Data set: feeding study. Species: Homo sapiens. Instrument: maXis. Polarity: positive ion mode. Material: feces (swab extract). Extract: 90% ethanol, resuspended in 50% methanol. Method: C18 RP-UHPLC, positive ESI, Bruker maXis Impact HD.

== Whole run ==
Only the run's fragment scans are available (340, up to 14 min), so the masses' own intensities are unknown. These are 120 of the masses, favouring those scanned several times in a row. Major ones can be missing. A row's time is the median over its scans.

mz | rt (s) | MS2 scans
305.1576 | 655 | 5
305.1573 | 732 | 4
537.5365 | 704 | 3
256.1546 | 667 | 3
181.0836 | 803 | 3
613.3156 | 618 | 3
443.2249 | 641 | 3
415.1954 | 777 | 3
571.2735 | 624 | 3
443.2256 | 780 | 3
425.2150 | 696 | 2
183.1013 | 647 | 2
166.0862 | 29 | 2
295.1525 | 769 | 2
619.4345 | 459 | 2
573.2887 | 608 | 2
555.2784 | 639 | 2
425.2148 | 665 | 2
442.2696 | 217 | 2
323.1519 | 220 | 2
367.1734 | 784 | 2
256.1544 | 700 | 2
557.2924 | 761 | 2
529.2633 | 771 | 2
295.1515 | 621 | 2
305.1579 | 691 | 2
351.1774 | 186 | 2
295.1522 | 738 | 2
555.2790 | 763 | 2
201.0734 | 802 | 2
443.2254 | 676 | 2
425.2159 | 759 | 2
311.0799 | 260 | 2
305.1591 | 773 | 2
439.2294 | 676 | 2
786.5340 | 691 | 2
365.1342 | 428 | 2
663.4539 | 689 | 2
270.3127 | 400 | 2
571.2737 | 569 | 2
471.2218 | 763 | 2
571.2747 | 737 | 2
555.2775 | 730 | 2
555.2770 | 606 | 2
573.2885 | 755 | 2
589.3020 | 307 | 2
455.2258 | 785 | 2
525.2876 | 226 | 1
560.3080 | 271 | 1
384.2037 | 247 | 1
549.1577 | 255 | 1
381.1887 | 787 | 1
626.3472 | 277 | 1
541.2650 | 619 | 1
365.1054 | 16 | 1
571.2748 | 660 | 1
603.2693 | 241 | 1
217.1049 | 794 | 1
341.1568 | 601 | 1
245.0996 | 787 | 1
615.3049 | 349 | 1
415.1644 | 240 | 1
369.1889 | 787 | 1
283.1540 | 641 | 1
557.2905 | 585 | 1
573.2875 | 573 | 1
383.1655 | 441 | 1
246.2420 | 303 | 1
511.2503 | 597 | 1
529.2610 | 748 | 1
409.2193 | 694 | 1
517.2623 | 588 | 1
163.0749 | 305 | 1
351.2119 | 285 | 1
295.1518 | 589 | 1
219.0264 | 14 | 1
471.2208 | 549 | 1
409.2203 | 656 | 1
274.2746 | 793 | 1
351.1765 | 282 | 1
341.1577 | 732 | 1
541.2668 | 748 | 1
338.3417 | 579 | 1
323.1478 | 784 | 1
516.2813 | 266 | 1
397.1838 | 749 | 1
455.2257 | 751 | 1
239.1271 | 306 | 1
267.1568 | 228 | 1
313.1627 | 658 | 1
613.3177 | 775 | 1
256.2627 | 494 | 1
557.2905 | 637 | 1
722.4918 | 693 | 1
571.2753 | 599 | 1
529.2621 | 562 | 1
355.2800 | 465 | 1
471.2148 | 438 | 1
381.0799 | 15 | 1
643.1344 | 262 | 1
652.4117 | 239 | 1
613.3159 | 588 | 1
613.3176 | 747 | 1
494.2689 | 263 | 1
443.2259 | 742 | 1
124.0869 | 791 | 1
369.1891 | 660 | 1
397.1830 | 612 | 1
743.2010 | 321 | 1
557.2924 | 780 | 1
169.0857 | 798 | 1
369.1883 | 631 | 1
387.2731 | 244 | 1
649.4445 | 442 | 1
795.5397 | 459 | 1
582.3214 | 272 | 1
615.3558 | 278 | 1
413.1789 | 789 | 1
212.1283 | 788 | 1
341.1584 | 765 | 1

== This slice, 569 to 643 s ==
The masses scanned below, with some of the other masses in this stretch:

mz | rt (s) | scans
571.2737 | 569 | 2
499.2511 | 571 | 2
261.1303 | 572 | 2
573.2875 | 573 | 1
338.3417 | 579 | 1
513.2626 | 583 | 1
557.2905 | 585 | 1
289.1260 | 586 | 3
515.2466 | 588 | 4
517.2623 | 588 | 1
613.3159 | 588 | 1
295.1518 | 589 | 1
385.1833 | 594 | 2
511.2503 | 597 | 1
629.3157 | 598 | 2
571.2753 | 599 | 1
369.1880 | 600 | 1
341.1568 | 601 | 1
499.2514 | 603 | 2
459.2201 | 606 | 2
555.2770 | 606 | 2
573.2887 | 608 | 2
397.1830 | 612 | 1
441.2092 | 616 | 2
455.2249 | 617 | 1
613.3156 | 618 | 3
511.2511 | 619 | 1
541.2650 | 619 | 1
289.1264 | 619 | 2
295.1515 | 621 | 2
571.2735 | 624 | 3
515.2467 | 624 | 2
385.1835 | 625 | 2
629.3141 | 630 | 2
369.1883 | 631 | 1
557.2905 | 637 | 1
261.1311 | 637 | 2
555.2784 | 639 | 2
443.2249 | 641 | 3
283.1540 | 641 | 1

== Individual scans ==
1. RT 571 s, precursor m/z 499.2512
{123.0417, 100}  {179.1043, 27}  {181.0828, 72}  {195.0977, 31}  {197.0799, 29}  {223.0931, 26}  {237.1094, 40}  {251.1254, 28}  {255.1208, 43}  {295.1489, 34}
Candidate ion formulas, none certain: C23H40NaO10+, score 0.13.

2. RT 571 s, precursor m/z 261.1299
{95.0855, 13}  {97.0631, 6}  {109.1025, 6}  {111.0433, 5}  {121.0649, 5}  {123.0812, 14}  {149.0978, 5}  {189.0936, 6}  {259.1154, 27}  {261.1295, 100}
Tentative composition C19H17O+. A better scan would help confirm this.

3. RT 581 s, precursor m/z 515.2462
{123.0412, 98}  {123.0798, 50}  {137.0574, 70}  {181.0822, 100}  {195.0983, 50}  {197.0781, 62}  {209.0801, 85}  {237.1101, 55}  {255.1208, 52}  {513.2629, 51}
No confident match or formula.

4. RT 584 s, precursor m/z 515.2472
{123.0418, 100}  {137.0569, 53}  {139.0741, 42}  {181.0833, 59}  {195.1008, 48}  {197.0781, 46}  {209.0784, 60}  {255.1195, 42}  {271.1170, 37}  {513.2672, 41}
Tentative composition C21H35N6O9+. The call may need more than this one scan. Estimated probability 0.56.

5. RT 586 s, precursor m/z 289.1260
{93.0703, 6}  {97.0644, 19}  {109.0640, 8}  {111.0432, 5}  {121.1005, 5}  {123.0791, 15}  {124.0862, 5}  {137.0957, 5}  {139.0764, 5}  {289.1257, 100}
Losses from the precursor: C6H12O6 to 109.0640. Fragments with one fitting formula: 93.0703 C7H9+.

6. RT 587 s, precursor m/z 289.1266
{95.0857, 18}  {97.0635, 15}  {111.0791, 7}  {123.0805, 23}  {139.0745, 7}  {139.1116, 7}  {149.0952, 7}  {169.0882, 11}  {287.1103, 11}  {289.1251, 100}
Candidate ion formulas, none certain: C11H22NaO7+, score 0.11.

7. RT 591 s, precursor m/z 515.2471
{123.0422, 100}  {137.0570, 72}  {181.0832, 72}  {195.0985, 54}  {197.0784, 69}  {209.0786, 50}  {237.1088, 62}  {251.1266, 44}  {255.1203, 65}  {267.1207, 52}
Tentative composition C21H35N6O9+. The call may need more than this one scan. Estimated probability 0.56.

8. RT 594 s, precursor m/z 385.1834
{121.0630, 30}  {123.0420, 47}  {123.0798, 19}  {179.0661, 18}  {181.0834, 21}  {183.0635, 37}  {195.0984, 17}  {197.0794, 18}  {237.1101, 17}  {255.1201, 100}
Candidate ion formulas, none certain: C17H30NaO8+, score 0.09.

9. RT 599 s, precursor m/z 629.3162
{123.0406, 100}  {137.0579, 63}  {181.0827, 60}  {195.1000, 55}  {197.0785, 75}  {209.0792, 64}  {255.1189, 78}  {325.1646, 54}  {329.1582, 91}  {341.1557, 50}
Candidate ion formulas, none certain: C29H50NaO13+, score 0.09.

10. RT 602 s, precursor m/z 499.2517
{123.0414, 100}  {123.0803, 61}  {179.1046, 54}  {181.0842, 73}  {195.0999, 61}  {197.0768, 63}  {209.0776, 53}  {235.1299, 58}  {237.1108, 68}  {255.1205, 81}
Candidate ion formulas, none certain: C23H40NaO10+, score 0.13.

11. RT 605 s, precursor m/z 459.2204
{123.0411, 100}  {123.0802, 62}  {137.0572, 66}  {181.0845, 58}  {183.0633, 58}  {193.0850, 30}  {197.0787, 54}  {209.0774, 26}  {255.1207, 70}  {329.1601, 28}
No confident match or formula.

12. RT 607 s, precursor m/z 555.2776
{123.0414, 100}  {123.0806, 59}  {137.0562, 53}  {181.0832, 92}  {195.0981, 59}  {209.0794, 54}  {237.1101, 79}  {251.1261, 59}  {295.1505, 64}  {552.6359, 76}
Candidate ion formulas, none certain: C26H44NaO11+, score 0.10.

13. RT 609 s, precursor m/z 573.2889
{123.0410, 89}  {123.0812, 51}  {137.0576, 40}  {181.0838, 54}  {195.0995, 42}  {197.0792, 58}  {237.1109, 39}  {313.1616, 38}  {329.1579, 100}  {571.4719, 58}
Candidate ion formulas, none certain: C26H46NaO12+, score 0.10.

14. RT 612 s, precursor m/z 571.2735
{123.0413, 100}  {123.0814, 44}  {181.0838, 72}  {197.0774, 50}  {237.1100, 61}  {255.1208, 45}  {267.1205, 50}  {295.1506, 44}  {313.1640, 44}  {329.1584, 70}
Candidate ion formulas, none certain: C26H44NaO12+, score 0.10.

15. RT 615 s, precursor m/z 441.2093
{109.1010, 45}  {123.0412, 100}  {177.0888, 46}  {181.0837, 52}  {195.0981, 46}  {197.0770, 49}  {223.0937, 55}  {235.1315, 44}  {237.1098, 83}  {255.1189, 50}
Tentative composition C20H34NaO9+. A better scan would help confirm this. Estimated probability 0.72.
Fragment ions: 109.1010 C8H13+

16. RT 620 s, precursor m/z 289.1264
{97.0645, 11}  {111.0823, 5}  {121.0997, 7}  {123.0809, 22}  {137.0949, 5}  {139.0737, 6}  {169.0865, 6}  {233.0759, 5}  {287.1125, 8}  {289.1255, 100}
Candidate ion formulas, none certain: C11H22NaO7+, score 0.15.

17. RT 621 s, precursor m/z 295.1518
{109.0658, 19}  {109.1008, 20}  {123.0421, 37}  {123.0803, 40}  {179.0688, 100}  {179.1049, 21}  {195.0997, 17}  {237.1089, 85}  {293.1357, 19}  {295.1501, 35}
Tentative composition C16H23O5+. The call may need more than this one scan. Estimated probability 0.66.
Fragment ions: 109.0658 C7H9O+; 109.1008 C8H13+; 179.1049 C11H15O2+

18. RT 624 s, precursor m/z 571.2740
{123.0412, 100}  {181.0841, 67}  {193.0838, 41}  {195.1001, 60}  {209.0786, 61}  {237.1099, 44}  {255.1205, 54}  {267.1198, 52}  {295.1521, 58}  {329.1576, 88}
Candidate ion formulas, none certain: C26H44NaO12+, score 0.09.

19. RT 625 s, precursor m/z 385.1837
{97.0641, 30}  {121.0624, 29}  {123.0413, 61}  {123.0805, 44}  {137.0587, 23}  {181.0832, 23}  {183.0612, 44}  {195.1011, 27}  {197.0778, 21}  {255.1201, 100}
Candidate ion formulas, none certain: C17H30NaO8+, score 0.09.

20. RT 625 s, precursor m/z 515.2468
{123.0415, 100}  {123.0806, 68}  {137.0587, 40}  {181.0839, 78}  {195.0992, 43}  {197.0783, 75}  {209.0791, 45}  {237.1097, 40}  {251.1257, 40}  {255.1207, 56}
Tentative composition C21H35N6O9+. The call may need more than this one scan. Estimated probability 0.63.

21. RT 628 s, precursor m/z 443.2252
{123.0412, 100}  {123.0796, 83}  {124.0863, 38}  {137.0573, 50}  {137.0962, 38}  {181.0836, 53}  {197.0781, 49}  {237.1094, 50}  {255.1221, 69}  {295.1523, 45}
Tentative composition C20H36NaO9+. A better scan would help confirm this. Estimated probability 0.72.
Fragment ions: 137.0962 C9H13O+

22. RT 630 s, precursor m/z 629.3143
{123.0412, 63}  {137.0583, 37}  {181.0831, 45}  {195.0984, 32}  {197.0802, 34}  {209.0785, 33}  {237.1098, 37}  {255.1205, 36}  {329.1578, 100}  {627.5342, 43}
Candidate ion formulas, none certain: C29H50NaO13+, score 0.09.

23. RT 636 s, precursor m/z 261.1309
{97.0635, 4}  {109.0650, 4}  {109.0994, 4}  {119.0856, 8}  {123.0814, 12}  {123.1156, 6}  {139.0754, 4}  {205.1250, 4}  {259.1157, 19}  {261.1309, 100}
Candidate ion formulas, none certain: C12H21O6+, score 0.15.

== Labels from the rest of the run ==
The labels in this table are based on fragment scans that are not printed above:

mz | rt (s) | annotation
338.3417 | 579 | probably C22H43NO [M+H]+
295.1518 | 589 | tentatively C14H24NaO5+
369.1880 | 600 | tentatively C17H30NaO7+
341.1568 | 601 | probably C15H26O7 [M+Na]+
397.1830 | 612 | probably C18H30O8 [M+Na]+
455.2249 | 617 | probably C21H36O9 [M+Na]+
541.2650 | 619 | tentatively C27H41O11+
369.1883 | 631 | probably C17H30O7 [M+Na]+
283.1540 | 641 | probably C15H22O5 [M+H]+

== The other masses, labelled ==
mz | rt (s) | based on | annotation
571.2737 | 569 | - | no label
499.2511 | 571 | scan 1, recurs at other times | no label (perhaps background, or a peak's tail)
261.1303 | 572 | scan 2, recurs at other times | tentatively C19H17O+ (perhaps background, or a peak's tail)
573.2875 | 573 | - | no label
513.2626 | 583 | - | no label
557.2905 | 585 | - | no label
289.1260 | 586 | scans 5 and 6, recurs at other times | no label (perhaps background, or a peak's tail)
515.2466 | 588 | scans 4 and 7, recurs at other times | tentatively C21H35N6O9+ (perhaps background, or a peak's tail)
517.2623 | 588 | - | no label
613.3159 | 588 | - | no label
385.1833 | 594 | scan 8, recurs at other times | no label (perhaps background, or a peak's tail)
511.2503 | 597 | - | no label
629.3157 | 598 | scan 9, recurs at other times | no label (perhaps background, or a peak's tail)
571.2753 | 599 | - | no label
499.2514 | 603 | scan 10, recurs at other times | no label (perhaps background, or a peak's tail)
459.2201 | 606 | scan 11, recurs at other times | no label (perhaps background, or a peak's tail)
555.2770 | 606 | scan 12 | no label
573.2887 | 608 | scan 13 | no label
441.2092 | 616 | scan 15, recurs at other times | tentatively C20H34NaO9+ (perhaps background, or a peak's tail)
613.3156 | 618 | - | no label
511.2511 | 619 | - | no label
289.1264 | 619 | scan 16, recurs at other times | no label (perhaps background, or a peak's tail)
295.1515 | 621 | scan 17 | tentatively C16H23O5+
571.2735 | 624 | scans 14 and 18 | no label
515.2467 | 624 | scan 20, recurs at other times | tentatively C21H35N6O9+ (perhaps background, or a peak's tail)
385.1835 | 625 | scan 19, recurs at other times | no label (perhaps background, or a peak's tail)
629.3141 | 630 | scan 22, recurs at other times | no label (perhaps background, or a peak's tail)
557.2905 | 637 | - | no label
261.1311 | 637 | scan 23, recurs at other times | no label (perhaps background, or a peak's tail)
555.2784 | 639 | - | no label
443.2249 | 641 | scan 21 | tentatively C20H36NaO9+